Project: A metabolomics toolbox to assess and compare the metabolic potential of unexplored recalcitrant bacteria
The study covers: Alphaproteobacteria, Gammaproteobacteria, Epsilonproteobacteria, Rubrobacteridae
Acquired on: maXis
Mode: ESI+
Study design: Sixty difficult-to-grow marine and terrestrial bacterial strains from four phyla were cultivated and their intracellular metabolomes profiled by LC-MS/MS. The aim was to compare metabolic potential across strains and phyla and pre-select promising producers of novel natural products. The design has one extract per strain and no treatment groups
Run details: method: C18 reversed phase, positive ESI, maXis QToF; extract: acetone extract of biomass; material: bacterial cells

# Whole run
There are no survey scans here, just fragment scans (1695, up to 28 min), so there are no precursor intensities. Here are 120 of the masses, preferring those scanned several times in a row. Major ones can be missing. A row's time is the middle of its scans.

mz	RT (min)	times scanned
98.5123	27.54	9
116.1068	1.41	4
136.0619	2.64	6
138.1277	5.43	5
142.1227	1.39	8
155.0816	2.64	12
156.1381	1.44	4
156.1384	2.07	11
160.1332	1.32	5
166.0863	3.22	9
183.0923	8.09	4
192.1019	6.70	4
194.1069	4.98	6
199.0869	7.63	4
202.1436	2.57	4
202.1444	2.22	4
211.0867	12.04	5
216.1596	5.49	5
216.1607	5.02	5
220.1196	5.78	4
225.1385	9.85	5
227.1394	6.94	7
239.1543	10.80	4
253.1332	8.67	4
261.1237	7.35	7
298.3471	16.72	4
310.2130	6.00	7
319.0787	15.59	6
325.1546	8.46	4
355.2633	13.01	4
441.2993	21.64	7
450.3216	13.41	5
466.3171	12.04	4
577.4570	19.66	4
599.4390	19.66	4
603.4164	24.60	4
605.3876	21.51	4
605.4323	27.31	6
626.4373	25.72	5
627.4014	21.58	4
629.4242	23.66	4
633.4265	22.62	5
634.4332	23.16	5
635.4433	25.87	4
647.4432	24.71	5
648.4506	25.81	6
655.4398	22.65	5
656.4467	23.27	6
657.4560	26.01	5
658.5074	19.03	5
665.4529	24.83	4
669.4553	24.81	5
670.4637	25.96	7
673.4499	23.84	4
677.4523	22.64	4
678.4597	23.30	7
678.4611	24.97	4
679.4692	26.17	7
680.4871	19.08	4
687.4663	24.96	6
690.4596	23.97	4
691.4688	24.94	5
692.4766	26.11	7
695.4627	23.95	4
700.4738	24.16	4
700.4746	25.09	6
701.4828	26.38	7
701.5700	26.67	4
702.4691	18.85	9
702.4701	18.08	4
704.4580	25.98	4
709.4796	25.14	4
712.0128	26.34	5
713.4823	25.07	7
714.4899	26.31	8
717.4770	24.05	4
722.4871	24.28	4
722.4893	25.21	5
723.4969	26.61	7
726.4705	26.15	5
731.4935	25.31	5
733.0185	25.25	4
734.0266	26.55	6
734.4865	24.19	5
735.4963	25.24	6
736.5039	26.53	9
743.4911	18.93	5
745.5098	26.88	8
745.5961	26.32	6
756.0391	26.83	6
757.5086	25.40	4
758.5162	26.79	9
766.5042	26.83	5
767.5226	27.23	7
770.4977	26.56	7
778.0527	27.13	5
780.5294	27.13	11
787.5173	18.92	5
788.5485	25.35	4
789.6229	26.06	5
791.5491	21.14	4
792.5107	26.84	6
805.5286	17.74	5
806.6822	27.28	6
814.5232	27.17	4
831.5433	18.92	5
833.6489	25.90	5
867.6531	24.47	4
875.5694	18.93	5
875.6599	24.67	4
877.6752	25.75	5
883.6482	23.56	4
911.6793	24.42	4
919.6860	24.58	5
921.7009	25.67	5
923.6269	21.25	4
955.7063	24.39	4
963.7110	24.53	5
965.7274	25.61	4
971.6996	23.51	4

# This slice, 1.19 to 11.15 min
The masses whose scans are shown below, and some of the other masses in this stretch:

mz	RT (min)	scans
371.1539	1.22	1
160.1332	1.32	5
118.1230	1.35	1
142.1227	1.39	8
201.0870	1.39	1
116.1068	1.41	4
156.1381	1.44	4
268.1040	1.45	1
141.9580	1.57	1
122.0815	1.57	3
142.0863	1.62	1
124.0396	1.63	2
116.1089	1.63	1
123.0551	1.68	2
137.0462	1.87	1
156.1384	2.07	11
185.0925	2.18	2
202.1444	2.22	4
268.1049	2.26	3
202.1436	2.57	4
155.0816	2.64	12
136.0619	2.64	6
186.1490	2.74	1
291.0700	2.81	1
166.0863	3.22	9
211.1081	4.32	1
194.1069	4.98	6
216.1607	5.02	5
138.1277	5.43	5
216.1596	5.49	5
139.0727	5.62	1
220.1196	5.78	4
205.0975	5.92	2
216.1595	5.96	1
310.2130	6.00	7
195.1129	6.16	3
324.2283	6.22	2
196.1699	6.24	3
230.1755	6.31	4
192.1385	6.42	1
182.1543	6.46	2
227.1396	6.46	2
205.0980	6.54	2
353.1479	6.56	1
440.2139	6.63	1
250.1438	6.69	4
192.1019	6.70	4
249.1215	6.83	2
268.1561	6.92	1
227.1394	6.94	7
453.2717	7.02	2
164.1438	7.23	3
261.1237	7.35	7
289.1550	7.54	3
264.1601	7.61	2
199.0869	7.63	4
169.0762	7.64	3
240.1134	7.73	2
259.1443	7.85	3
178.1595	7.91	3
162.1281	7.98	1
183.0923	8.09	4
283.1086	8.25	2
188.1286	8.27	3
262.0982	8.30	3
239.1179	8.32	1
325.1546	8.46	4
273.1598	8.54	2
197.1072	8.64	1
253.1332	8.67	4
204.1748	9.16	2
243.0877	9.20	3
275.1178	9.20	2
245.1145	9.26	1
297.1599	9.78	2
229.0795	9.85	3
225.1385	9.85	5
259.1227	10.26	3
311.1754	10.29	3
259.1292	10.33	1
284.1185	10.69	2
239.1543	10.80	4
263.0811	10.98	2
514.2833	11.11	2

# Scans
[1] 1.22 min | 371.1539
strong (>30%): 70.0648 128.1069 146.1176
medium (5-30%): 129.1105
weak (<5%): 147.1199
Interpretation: Fragments with one fitting formula: 70.0648 C4H8N+. Often a marker: 70.0648 (proline immonium); isomers are possible. Formula candidates: C19H23N4O2S+ 0.36.

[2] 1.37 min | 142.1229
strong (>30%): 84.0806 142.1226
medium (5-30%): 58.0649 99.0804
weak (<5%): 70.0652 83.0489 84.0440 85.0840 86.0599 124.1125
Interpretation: Ion formula C8H16NO+; adduct and structure open. (p = 0.99).
Assigned peaks: m/z 58.0649 C3H8N+ (loss of C5H8O); m/z 83.0489 C5H7O+ (loss of C3H9N); m/z 84.0806 C5H10N+ (loss of C3H6O); m/z 86.0599 C4H8NO+ (loss of C4H8); m/z 99.0804 C6H11O+ (loss of C2H5N); m/z 124.1125 C8H14N+ (loss of H2O); m/z 142.1226 precursor

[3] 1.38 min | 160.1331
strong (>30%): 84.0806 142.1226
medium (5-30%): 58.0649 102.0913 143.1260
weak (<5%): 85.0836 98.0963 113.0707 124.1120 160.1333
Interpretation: Ion formula C8H18NO2+; adduct and structure open. (p = 1.00).
Assigned peaks: m/z 58.0649 C3H8N+ (loss of C5H10O2); m/z 84.0806 C5H10N+ (loss of C3H8O2); m/z 98.0963 C6H12N+ (loss of C2H6O2); m/z 102.0913 C5H12NO+ (loss of C3H6O); m/z 142.1226 C8H16NO+ (loss of H2O); m/z 160.1333 precursor

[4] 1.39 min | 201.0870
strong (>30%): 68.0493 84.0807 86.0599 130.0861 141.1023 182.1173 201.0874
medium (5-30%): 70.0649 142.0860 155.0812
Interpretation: Ion C8H13N2O4+, likely [M+H]+ of C8H12N2O4; structure open. (p = 0.75). Likely class: Carboxylic acids and derivatives.
Ranked candidates: O=C1C(CO)N=C(O)C2CC(O)CN12 as [M+H]+: 20%; Hydroxyprolyl-Serine, O=C(O)C(CO)NC(=O)C1CC(O)CN1 as [M+H-H2O]+: 9%; O=C1C(CO)NC(=O)C2(O)CCCN12 as [M+H]+ (in silico): 7%; NC1COC2CCC(C(=O)O)N2C1=O as [M+H]+: 3%; other: 61%
Assigned peaks: m/z 68.0493 C4H6N+ (loss of C4H7NO4); m/z 70.0649 C4H8N+ (loss of C4H5NO4); m/z 84.0807 C5H10N+ (loss of C3H3NO4); m/z 86.0599 C4H8NO+ (loss of C4H5NO3); m/z 130.0861 C6H12NO2+ (loss of C2HNO2); m/z 142.0860 C7H12NO2+ (loss of CHNO2); m/z 155.0812 C7H11N2O2+ (loss of CH2O2); m/z 201.0874 precursor

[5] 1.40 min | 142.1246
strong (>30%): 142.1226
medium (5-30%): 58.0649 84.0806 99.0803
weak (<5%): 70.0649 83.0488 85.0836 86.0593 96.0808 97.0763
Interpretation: Ion C8H16NO+, likely [M+H]+ of C8H15NO; structure open. (p = 0.86).
Ranked candidates for C8H15NO [M+H]+: Pelletierine, CC(=O)CC1CCCCN1: 14%; Hygrine, CC(=O)CC1CCCN1C: 11%; other: 75%
Assigned peaks: m/z 58.0649 C3H8N+ (loss of C5H8O); m/z 70.0649 C4H8N+ (loss of C4H8O); m/z 83.0488 C5H7O+ (loss of C3H9N); m/z 84.0806 C5H10N+ (loss of C3H6O); m/z 86.0593 C4H8NO+ (loss of C4H8); m/z 96.0808 C6H10N+ (loss of C2H6O); m/z 99.0803 C6H11O+ (loss of C2H5N); m/z 142.1226 precursor

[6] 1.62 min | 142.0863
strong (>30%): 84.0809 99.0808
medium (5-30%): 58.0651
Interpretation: Ion C7H12NO2+, likely [M+H]+ of C7H11NO2; structure open. (p = 0.90).
Assigned peaks: m/z 58.0651 C3H8N+ (loss of C4H4O2); m/z 84.0809 C5H10N+ (loss of C2H2O2); m/z 99.0808 C6H11O+ (loss of HNCO)

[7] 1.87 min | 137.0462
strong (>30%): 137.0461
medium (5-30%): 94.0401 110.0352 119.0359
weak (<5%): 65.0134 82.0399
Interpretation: Ion C5H5N4O+, likely [M+H]+ of C5H4N4O; structure open. (p = 0.96).
Ranked candidates for C5H4N4O [M+H]+: Hypoxanthine, Oc1ncnc2nc[nH]c12: 38%; Allopurinol, Oc1ncnc2n[nH]cc12: 7%; 4-amino-1H-imidazole-5-carbonyl cyanide, N#CC(=O)c1[nH]cnc1N: 5%; other: 50%
Assigned peaks: m/z 65.0134 C3HN2+ (loss of C2H4N2O); m/z 82.0399 C3H4N3+ (loss of C2HNO); m/z 94.0401 C4H4N3+ (loss of HNCO); m/z 110.0352 C4H4N3O+ (loss of HCN); m/z 119.0359 C5H3N4+ (loss of H2O); m/z 137.0461 precursor

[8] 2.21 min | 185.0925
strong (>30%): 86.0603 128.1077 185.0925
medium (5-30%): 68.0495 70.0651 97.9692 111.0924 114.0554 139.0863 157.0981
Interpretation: Ion C8H13N2O3+, likely [M+H]+ of C8H12N2O3; structure open. (p = 0.85). Likely class: Carboxylic acids and derivatives.
Ranked candidates for C8H12N2O3 [M+H]+: S,R,R-cyclo(Ala, OHPro), CC1N=C(O)C2CC(O)CN2C1=O: 47%; CN1CC(=O)N2CC(O)CC2C1=O: 8%; CC1NC(=O)C2C(O)CCN2C1=O (in silico): 3%; other: 42%
Assigned peaks: m/z 68.0495 C4H6N+ (loss of C4H7NO3); m/z 70.0651 C4H8N+ (loss of C4H5NO3); m/z 86.0603 C4H8NO+ (loss of C4H5NO2); m/z 111.0924 C6H11N2+ (loss of C2H2O3); m/z 114.0554 C5H8NO2+ (loss of C3H5NO); m/z 139.0863 C7H11N2O+ (loss of CH2O2); m/z 157.0981 C7H13N2O2+ (loss of CO); m/z 185.0925 precursor

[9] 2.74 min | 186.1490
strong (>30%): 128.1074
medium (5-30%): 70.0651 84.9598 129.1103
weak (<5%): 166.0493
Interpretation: Ion C10H20NO2+, likely [M+H]+ of C10H19NO2; structure open. (p = 0.80).
Assigned peaks: m/z 70.0651 C4H8N+ (loss of C6H12O2); m/z 128.1074 C7H14NO+ (loss of C3H6O)

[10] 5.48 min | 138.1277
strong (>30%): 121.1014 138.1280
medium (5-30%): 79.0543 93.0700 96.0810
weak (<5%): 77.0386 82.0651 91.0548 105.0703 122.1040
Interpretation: Ion formula C9H16N+; adduct and structure open. (p = 1.00).
Assigned peaks: m/z 79.0543 C6H7+ (loss of C3H9N); m/z 82.0651 C5H8N+ (loss of C4H8); m/z 93.0700 C7H9+ (loss of C2H7N); m/z 96.0810 C6H10N+ (loss of C3H6); m/z 121.1014 C9H13+ (loss of NH3); m/z 138.1280 precursor

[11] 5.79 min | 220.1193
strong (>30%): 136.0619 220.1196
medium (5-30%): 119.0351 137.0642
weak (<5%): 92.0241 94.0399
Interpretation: Ion C10H14N5O+, likely [M+H]+ of C10H13N5O; structure open. (p = 0.99). Likely class: Imidazopyrimidines.
Ranked candidates for C10H13N5O [M+H]+: Zeatin, CC(=CCNc1nc[nH]c2ncnc1-2)CO: 10%; 3-(6-aminopurin-9-yl)cyclopentan-1-ol, Nc1ncnc2c1ncn2C1CCC(O)C1: 5%; other: 85%
Assigned peaks: m/z 119.0351 C5H3N4+ (loss of C5H11NO); m/z 136.0619 C5H6N5+ (loss of C5H8O); m/z 220.1196 precursor

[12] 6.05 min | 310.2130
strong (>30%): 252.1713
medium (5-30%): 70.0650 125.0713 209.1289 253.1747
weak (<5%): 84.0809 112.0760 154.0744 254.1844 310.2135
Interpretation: Formula only (level 4): C16H27N3O3, [M+H]+.
Assigned peaks: m/z 70.0650 C4H8N+; m/z 84.0809 C5H10N+; m/z 125.0713 C6H9N2O+ (loss of C10H19NO2); m/z 209.1289 C11H17N2O2+ (loss of C5H11NO); m/z 252.1713 C13H22N3O2+ (loss of C3H6O); m/z 310.2135 precursor

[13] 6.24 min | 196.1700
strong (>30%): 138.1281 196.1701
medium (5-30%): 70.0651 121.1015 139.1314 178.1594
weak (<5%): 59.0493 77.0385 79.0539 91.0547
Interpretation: Ion formula C12H22NO+; adduct and structure open. (p = 1.00).
Assigned peaks: m/z 70.0651 C4H8N+ (loss of C8H14O); m/z 91.0547 C7H7+; m/z 121.1015 C9H13+ (loss of C3H9NO); m/z 138.1281 C9H16N+ (loss of C3H6O); m/z 178.1594 C12H20N+ (loss of H2O); m/z 196.1701 precursor

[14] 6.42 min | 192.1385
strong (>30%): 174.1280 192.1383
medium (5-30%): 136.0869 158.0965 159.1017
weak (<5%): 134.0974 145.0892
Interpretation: Ion C12H18NO+, likely [M+H]+ of C12H17NO; structure open. (p = 0.97).
Assigned peaks: m/z 134.0974 C9H12N+ (loss of C3H6O); m/z 145.0892 C10H11N+•; m/z 158.0965 C11H12N+; m/z 174.1280 C12H16N+ (loss of H2O); m/z 192.1383 precursor

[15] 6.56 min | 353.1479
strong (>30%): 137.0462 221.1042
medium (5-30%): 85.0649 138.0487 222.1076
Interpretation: Ion C15H21N4O6+, likely [M+H]+ of C15H20N4O6; structure open. (p = 0.96). Likely class: Purine nucleosides.
Assigned peaks: m/z 85.0649 C5H9O+; m/z 137.0462 C5H5N4O+; m/z 221.1042 C10H13N4O2+ (loss of C5H8O4)

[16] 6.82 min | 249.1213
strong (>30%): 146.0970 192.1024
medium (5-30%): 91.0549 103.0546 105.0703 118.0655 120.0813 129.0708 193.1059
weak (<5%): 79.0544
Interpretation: Ion C11H18N2NaO3+, likely [M+Na]+ of C11H18N2O3; structure open. (p = 0.91). Likely class: Carboxylic acids and derivatives. This ion alone may not settle the call.
Assigned peaks: m/z 79.0544 C6H7+ (loss of C5H11N2NaO3); m/z 91.0549 C7H7+ (loss of C4H11N2NaO3); m/z 103.0546 C8H7+; m/z 105.0703 C8H9+ (loss of C3H9N2NaO3); m/z 118.0655 C8H8N+; m/z 120.0813 C8H10N+ (loss of C3H8NNaO3); m/z 129.0708 C10H9+; m/z 146.0970 C10H12N+; m/z 192.1024 C11H14NO2+

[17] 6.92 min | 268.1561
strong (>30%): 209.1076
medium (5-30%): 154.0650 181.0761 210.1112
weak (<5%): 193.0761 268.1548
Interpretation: Ion C15H18N5+, likely [M+H]+ of C15H17N5; structure open. (p = 0.82).
Ranked candidates for C15H17N5 [M+H]+: 2-[3-(9H-pyrido[3,4-b]indol-1-yl)propyl]guanidine, NC(N)=NCCCc1nccc2c1[nH]c1ccccc12: 33%; other: 67%
Assigned peaks: m/z 154.0650 C11H8N+ (loss of C4H10N4); m/z 181.0761 C12H9N2+ (loss of C3H9N3); m/z 193.0761 C13H9N2+ (loss of C2H9N3); m/z 209.1076 C14H13N2+ (loss of CH5N3); m/z 268.1548 precursor

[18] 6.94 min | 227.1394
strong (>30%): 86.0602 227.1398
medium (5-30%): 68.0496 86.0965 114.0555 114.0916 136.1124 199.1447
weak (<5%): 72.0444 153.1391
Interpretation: Level 2: cyclo(L-Leu-L-4-Hyp) | C11H18N2O3 | [M+H]+ | CC(C)CC1NC(=O)C2CC(O)CN2C1=O A positional isomer or stereoisomer could give the same spectrum. Belongs to Carboxylic acids and derivatives.
Assigned peaks: m/z 68.0496 C4H6N+ (loss of C7H13NO3); m/z 72.0444 C3H6NO+ (loss of C8H13NO2); m/z 86.0602 C4H8NO+ (loss of C7H11NO2); m/z 86.0965 C5H12N+ (loss of C6H7NO3); m/z 114.0555 C5H8NO2+ (loss of C6H11NO); m/z 114.0916 C6H12NO+ (loss of C5H7NO2); m/z 136.1124 C9H14N+ (loss of C2H5NO3); m/z 153.1391 C9H17N2+ (loss of C2H2O3); m/z 199.1447 C10H19N2O2+ (loss of CO); m/z 227.1398 precursor

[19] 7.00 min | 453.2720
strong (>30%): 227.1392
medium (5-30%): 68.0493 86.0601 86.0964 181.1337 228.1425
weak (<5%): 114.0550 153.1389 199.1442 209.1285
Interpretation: Elutes with scan 18, and together they fit one molecule, C11H18N2O3, as [M+H]+ there and [2M+H]+ here. The ion is then C22H37N4O6+.
Assigned peaks: m/z 68.0493 C4H6N+; m/z 86.0601 C4H8NO+; m/z 86.0964 C5H12N+; m/z 181.1337 C10H17N2O+; m/z 227.1392 C11H19N2O3+

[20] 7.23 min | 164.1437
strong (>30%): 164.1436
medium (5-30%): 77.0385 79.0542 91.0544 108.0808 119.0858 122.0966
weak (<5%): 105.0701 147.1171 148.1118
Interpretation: Ion C11H18N+, likely [M+H]+ of C11H17N; structure open. (p = 0.99).
Assigned peaks: m/z 77.0385 C6H5+ (loss of C5H13N); m/z 79.0542 C6H7+ (loss of C5H11N); m/z 91.0544 C7H7+ (loss of C4H11N); m/z 105.0701 C8H9+ (loss of C3H9N); m/z 108.0808 C7H10N+ (loss of C4H8); m/z 119.0858 C9H11+ (loss of C2H7N); m/z 122.0966 C8H12N+ (loss of C3H6); m/z 147.1171 C11H15+ (loss of NH3); m/z 148.1118 C10H14N+ (loss of CH4); m/z 164.1436 precursor

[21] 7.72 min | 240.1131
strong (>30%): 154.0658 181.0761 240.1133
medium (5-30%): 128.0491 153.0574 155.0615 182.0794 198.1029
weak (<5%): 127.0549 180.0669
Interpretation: Ion C14H14N3O+, likely [M+H]+ of C14H13N3O; structure open. (p = 0.99).
Ranked candidates for C14H13N3O [M+H]+: CC(=O)NCc1nccc2c1[nH]c1ccccc12 (in silico): 17%; N-[3-(5-cyano-1H-indol-3-yl)prop-2-enyl]acetamide, CC(=O)NCC=Cc1c[nH]c2ccc(C#N)cc12: 4%; other: 79%
Assigned peaks: m/z 128.0491 C9H6N+ (loss of C5H8N2O); m/z 154.0658 C11H8N+ (loss of C3H6N2O); m/z 181.0761 C12H9N2+ (loss of C2H5NO); m/z 198.1029 C12H12N3+ (loss of C2H2O); m/z 240.1133 precursor

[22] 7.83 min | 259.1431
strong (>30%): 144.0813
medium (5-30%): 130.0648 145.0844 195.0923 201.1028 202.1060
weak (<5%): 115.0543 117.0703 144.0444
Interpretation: Ion C15H19N2O2+, likely [M+H]+ of C15H18N2O2; structure open. (p = 0.97). Likely class: Indoles and derivatives.
Assigned peaks: m/z 117.0703 C9H9+ (loss of C6H10N2O2); m/z 130.0648 C9H8N+ (loss of C6H11NO2); m/z 144.0444 C9H6NO+ (loss of C6H13NO); m/z 144.0813 C10H10N+ (loss of C5H9NO2); m/z 195.0923 C13H11N2+; m/z 201.1028 C12H13N2O+ (loss of C3H6O)

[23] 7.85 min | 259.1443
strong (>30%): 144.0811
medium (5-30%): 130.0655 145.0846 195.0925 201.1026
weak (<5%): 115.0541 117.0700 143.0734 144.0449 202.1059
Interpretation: Ion C15H19N2O2+, likely [M+H]+ of C15H18N2O2; structure open. (p = 0.97). Likely class: Indoles and derivatives.
Assigned peaks: m/z 130.0655 C9H8N+ (loss of C6H11NO2); m/z 144.0811 C10H10N+ (loss of C5H9NO2); m/z 195.0925 C13H11N2+; m/z 201.1026 C12H13N2O+ (loss of C3H6O)

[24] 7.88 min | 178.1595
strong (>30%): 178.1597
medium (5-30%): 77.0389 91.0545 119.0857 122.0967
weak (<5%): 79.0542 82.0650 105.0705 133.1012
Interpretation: Ion C12H20N+, likely [M+H]+ of C12H19N; structure open. (p = 0.95).
Assigned peaks: m/z 77.0389 C6H5+ (loss of C6H15N); m/z 79.0542 C6H7+ (loss of C6H13N); m/z 82.0650 C5H8N+ (loss of C7H12); m/z 91.0545 C7H7+ (loss of C5H13N); m/z 105.0705 C8H9+ (loss of C4H11N); m/z 119.0857 C9H11+ (loss of C3H9N); m/z 122.0967 C8H12N+ (loss of C4H8); m/z 133.1012 C10H13+ (loss of C2H7N); m/z 178.1597 precursor

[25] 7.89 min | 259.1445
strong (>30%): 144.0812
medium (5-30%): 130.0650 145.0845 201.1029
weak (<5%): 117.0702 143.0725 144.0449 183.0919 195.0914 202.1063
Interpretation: Ion C15H19N2O2+, likely [M+H]+ of C15H18N2O2; structure open. (p = 0.97). Likely class: Indoles and derivatives.
Assigned peaks: m/z 130.0650 C9H8N+ (loss of C6H11NO2); m/z 144.0449 C9H6NO+ (loss of C6H13NO); m/z 144.0812 C10H10N+ (loss of C5H9NO2); m/z 201.1029 C12H13N2O+ (loss of C3H6O)

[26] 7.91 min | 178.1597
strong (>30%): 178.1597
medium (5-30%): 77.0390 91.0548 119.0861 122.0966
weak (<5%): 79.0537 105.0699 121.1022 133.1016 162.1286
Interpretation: Ion C12H20N+, likely [M+H]+ of C12H19N; structure open. (p = 0.94).
Assigned peaks: m/z 77.0390 C6H5+ (loss of C6H15N); m/z 79.0537 C6H7+ (loss of C6H13N); m/z 91.0548 C7H7+ (loss of C5H13N); m/z 105.0699 C8H9+ (loss of C4H11N); m/z 119.0861 C9H11+ (loss of C3H9N); m/z 122.0966 C8H12N+ (loss of C4H8); m/z 133.1016 C10H13+ (loss of C2H7N); m/z 162.1286 C11H16N+ (loss of CH4); m/z 178.1597 precursor

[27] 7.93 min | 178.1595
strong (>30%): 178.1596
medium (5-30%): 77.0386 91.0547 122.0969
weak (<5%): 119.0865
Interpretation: Ion C12H20N+, likely [M+H]+ of C12H19N; structure open. (p = 0.91).
Ranked candidates for C12H19N [M+H]+: Propylamphetamine, CCCNC(C)Cc1ccccc1: 35%; other: 65%
Assigned peaks: m/z 77.0386 C6H5+ (loss of C6H15N); m/z 91.0547 C7H7+ (loss of C5H13N); m/z 119.0865 C9H11+ (loss of C3H9N); m/z 122.0969 C8H12N+ (loss of C4H8); m/z 178.1596 precursor

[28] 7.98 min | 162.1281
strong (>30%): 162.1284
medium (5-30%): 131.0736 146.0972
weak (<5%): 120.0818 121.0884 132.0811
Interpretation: Ion C11H16N+, likely [M+H]+ of C11H15N; structure open. (p = 0.93).
Ranked candidates for C11H15N [M+H]+: N,N-dimethyl-4-prop-2-enylaniline, C=CCc1ccc(N(C)C)cc1: 23%; 5-ethyl-2-(2-methylprop-1-enyl)pyridine, CCc1ccc(C=C(C)C)nc1: 3%; other: 74%
Assigned peaks: m/z 121.0884 C8H11N+•; m/z 132.0811 C9H10N+ (loss of C2H6); m/z 146.0972 C10H12N+ (loss of CH4); m/z 162.1284 precursor

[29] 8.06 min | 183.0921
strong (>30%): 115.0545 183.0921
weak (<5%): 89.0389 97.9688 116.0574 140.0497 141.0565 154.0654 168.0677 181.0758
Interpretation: [M+H]+, C12H10N2, Cc1nccc2c1[nH]c1ccccc12, Harman [level 2]. Compound class: Alkaloids and derivatives / Harmala alkaloids.
Assigned peaks: m/z 89.0389 C7H5+ (loss of C5H6N2); m/z 115.0545 C9H7+ (loss of C3H4N2); m/z 140.0497 C10H6N+ (loss of C2H5N); m/z 154.0654 C11H8N+ (loss of CH3N); m/z 168.0677 C11H8N2+•; m/z 183.0921 precursor

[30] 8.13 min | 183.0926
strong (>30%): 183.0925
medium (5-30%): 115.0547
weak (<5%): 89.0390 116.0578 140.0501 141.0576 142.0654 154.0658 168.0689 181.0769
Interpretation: [M+H]+ of Harman (C12H10N2); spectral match. Cc1nccc2c1[nH]c1ccccc12. Belongs to Harmala alkaloids.
Assigned peaks: m/z 89.0390 C7H5+ (loss of C5H6N2); m/z 115.0547 C9H7+ (loss of C3H4N2); m/z 140.0501 C10H6N+ (loss of C2H5N); m/z 142.0654 C10H8N+ (loss of C2H3N); m/z 154.0658 C11H8N+ (loss of CH3N); m/z 168.0689 C11H8N2+•; m/z 183.0925 precursor

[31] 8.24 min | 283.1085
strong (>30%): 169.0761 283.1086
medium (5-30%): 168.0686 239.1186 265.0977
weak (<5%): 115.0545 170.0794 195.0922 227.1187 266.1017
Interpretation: Ion C16H15N2O3+, likely [M+H]+ of C16H14N2O3; structure open. (p = 0.85).
Assigned peaks: m/z 115.0545 C9H7+ (loss of C7H8N2O3); m/z 168.0686 C11H8N2+•; m/z 169.0761 C11H9N2+ (loss of C5H6O3); m/z 195.0922 C13H11N2+ (loss of C3H4O3); m/z 227.1187 C14H15N2O+ (loss of C2O2); m/z 239.1186 C15H15N2O+ (loss of CO2); m/z 265.0977 C16H13N2O2+ (loss of H2O); m/z 283.1086 precursor

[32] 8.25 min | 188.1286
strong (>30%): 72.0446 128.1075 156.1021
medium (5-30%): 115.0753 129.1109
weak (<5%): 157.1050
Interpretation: Ion C9H18NO3+, likely [M+H]+ of C9H17NO3; structure open. (p = 0.95).
Ranked candidates for C9H17NO3 [M+H]+: methyl 6-(dimethylamino)-6-oxohexanoate, COC(=O)CCCCC(=O)N(C)C: 7%; 7-(dimethylamino)-7-oxoheptanoic acid, CN(C)C(=O)CCCCCC(=O)O: 6%; methyl 5-(dimethylamino)-2-methyl-5-oxopentanoate, COC(=O)C(C)CCC(=O)N(C)C: 5%; other: 82%
Assigned peaks: m/z 72.0446 C3H6NO+ (loss of C6H12O2); m/z 115.0753 C6H11O2+ (loss of C3H7NO); m/z 128.1075 C7H14NO+ (loss of C2H4O2); m/z 156.1021 C8H14NO2+ (loss of CH4O)

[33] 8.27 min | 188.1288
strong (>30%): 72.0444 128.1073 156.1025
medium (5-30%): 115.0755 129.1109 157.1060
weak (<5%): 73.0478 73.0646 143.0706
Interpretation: Ion C9H18NO3+, likely [M+H]+ of C9H17NO3; structure open. (p = 0.95).
Ranked candidates for C9H17NO3 [M+H]+: methyl 6-(dimethylamino)-6-oxohexanoate, COC(=O)CCCCC(=O)N(C)C: 7%; 7-(dimethylamino)-7-oxoheptanoic acid, CN(C)C(=O)CCCCCC(=O)O: 6%; methyl 5-(dimethylamino)-2-methyl-5-oxopentanoate, COC(=O)C(C)CCC(=O)N(C)C: 5%; other: 82%
Assigned peaks: m/z 72.0444 C3H6NO+ (loss of C6H12O2); m/z 115.0755 C6H11O2+ (loss of C3H7NO); m/z 128.1073 C7H14NO+ (loss of C2H4O2); m/z 156.1025 C8H14NO2+ (loss of CH4O)

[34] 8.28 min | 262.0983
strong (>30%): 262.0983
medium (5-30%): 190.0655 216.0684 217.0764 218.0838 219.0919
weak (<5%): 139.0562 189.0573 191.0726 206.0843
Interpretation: Ion C16H12N3O+, likely [M+H]+ of C16H11N3O; structure open. (p = 0.97).
Ranked candidates for C16H11N3O [M+H]+: 10H-indolo[3,2-b]quinoline-11-carboxamide, NC(=O)c1c2ccccc2nc2c1[nH]c1ccccc12: 25%; other: 75%
Assigned peaks: m/z 190.0655 C14H8N+ (loss of C2H4N2O); m/z 191.0726 C14H9N+•; m/z 216.0684 C15H8N2+•; m/z 217.0764 C15H9N2+ (loss of CH3NO); m/z 218.0838 C15H10N2+•; m/z 219.0919 C15H11N2+ (loss of HNCO); m/z 262.0983 precursor

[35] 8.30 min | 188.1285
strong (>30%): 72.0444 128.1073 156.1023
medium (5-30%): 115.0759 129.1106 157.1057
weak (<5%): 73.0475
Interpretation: Ion C9H18NO3+, likely [M+H]+ of C9H17NO3; structure open. (p = 0.96).
Ranked candidates for C9H17NO3 [M+H]+: methyl 6-(dimethylamino)-6-oxohexanoate, COC(=O)CCCCC(=O)N(C)C: 7%; 7-(dimethylamino)-7-oxoheptanoic acid, CN(C)C(=O)CCCCCC(=O)O: 6%; methyl 5-(dimethylamino)-2-methyl-5-oxopentanoate, COC(=O)C(C)CCC(=O)N(C)C: 5%; other: 82%
Assigned peaks: m/z 72.0444 C3H6NO+ (loss of C6H12O2); m/z 115.0759 C6H11O2+ (loss of C3H7NO); m/z 128.1073 C7H14NO+ (loss of C2H4O2); m/z 156.1023 C8H14NO2+ (loss of CH4O)

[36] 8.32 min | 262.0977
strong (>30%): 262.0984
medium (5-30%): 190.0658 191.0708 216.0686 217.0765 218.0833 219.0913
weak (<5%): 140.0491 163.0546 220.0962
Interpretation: Ion C16H12N3O+, likely [M+H]+ of C16H11N3O; structure open. (p = 0.97).
Ranked candidates for C16H11N3O [M+H]+: 10H-indolo[3,2-b]quinoline-11-carboxamide, NC(=O)c1c2ccccc2nc2c1[nH]c1ccccc12: 25%; other: 75%
Assigned peaks: m/z 140.0491 C10H6N+ (loss of C6H6N2O); m/z 163.0546 C13H7+ (loss of C3H5N3O); m/z 190.0658 C14H8N+ (loss of C2H4N2O); m/z 216.0686 C15H8N2+•; m/z 217.0765 C15H9N2+ (loss of CH3NO); m/z 218.0833 C15H10N2+•; m/z 219.0913 C15H11N2+ (loss of HNCO); m/z 262.0984 precursor

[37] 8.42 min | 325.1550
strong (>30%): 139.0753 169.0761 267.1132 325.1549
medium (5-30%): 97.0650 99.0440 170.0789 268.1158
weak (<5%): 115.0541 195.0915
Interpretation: Ion formula probably C19H21N2O3+. (p = 0.61).
Assigned peaks: m/z 97.0650 C6H9O+; m/z 99.0440 C5H7O2+; m/z 139.0753 C8H11O2+ (loss of C11H10N2O); m/z 169.0761 C11H9N2+ (loss of C8H12O3); m/z 267.1132 C16H15N2O2+ (loss of C3H6O); m/z 325.1549 precursor

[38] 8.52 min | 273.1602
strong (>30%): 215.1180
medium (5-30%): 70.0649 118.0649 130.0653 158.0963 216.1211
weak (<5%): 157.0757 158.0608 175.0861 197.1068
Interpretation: Formula only (level 4): C16H20N2O2, [M+H]+.
Assigned peaks: m/z 70.0649 C4H8N+; m/z 118.0649 C8H8N+ (loss of C8H13NO2); m/z 130.0653 C9H8N+ (loss of C7H13NO2); m/z 158.0963 C11H12N+ (loss of C5H9NO2); m/z 215.1180 C13H15N2O+ (loss of C3H6O)

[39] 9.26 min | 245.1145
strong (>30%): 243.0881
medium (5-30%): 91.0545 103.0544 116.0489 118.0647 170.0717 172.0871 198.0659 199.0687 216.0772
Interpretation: Fragments with one fitting formula: 103.0544 C8H7+, 91.0545 C7H7+.

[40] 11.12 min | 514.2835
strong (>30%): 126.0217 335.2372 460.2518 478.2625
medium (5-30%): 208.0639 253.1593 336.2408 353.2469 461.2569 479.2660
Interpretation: Tentatively 7-oxo-taurodeoxycholate, CC(CCC(=O)NCCS(=O)(=O)O)C1CCC2C3C(=O)CC4CC(O)CCC4(C)C3CC(O)C12C (C26H43NO7S, [M+H]+). (p = 0.52). Likely class: Steroids and steroid derivatives.
Ranked candidates for C26H43NO7S [M+H]+: 7-oxo-taurodeoxycholate, CC(CCC(=O)NCCS(=O)(=O)O)C1CCC2C3C(=O)CC4CC(O)CCC4(C)C3CC(O)C12C: 52%; other: 48%
Assigned peaks: m/z 126.0217 C2H8NO3S+; m/z 208.0639 C7H14NO4S+; m/z 253.1593 C18H21O+; m/z 335.2372 C24H31O+; m/z 353.2469 C24H33O2+; m/z 460.2518 C26H38NO4S+ (loss of 3 H2O); m/z 478.2625 C26H40NO5S+ (loss of 2 H2O)

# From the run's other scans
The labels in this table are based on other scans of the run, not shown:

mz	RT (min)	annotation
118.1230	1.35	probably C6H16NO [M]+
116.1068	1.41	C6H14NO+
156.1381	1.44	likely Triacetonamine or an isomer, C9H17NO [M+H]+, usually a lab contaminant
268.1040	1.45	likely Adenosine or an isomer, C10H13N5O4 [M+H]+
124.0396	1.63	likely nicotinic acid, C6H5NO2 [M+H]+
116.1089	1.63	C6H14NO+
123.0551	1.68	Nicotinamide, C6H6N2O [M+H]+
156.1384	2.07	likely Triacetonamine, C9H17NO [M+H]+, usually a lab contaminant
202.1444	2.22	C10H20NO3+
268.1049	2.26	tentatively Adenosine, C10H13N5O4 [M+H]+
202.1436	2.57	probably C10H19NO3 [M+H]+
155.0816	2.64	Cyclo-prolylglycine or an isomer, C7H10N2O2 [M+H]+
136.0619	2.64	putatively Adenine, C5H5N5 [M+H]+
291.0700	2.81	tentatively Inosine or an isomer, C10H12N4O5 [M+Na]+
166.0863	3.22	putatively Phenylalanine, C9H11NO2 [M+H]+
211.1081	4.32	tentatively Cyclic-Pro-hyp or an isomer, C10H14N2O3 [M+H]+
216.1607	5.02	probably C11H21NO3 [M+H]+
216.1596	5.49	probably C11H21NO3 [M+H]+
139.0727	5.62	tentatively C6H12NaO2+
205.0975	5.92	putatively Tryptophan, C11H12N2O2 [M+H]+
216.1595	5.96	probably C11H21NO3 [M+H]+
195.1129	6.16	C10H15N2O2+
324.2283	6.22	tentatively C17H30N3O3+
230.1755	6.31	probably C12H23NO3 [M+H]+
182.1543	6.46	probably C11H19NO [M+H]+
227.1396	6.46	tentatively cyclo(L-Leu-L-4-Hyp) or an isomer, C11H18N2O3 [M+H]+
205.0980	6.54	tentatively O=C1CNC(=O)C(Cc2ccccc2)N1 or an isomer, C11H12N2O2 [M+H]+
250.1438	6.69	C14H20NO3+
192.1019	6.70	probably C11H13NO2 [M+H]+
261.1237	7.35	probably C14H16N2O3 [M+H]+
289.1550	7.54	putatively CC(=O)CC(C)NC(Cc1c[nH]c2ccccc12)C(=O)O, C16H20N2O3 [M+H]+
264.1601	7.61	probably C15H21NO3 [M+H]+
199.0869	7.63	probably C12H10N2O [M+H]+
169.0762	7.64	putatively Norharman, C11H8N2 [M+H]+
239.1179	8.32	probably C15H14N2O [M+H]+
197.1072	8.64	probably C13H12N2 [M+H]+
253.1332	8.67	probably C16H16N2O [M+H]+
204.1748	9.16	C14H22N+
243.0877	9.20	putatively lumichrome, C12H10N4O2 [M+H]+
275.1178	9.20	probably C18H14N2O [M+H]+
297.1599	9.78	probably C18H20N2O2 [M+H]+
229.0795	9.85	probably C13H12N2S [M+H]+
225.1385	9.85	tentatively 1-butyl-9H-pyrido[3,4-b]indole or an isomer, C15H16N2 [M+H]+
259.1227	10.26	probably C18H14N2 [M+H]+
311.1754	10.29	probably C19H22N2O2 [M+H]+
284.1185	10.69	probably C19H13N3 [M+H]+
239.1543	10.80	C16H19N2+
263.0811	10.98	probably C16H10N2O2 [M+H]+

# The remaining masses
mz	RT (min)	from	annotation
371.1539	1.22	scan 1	not assigned
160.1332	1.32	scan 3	C8H18NO2+
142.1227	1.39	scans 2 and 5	probably C8H15NO [M+H]+
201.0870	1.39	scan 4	probably C8H12N2O4 [M+H]+
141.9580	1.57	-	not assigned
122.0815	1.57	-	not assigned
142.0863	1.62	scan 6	probably C7H11NO2 [M+H]+
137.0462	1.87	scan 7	probably C5H4N4O [M+H]+
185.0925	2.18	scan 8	probably C8H12N2O3 [M+H]+
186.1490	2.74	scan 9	probably C10H19NO2 [M+H]+
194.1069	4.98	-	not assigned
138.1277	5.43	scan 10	C9H16N+
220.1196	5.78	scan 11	probably C10H13N5O [M+H]+
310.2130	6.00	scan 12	probably C16H27N3O3 [M+H]+
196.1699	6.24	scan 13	C12H22NO+
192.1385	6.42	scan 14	probably C12H17NO [M+H]+
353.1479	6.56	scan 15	probably C15H20N4O6 [M+H]+
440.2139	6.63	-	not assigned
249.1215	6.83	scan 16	probably C11H18N2O3 [M+Na]+
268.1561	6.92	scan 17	probably C15H17N5 [M+H]+
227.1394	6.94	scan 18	putatively cyclo(L-Leu-L-4-Hyp) or an isomer, C11H18N2O3 [M+H]+
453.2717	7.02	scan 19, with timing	probably [2M+H]+ of the molecule that gives 227.1394 (putatively cyclo(L-Leu-L-4-Hyp) or an isomer)
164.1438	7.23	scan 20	probably C11H17N [M+H]+
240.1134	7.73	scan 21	probably C14H13N3O [M+H]+
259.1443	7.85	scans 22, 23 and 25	probably C15H18N2O2 [M+H]+
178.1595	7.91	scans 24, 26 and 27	probably C12H19N [M+H]+
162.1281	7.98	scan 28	probably C11H15N [M+H]+
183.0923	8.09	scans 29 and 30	putatively Harman, C12H10N2 [M+H]+
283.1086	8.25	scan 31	probably C16H14N2O3 [M+H]+
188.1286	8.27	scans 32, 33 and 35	probably C9H17NO3 [M+H]+
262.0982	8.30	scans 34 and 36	probably C16H11N3O [M+H]+
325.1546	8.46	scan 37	tentatively C19H21N2O3+
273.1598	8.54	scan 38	probably C16H20N2O2 [M+H]+
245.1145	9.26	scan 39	not assigned
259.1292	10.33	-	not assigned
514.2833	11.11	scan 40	tentatively 7-oxo-taurodeoxycholate, C26H43NO7S [M+H]+

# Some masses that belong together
- At 6.94 min, 2 masses probably come from one molecule, putatively cyclo(L-Leu-L-4-Hyp) or an isomer (C11H18N2O3): 227.1394 [M+H]+ and 453.2717 [2M+H]+.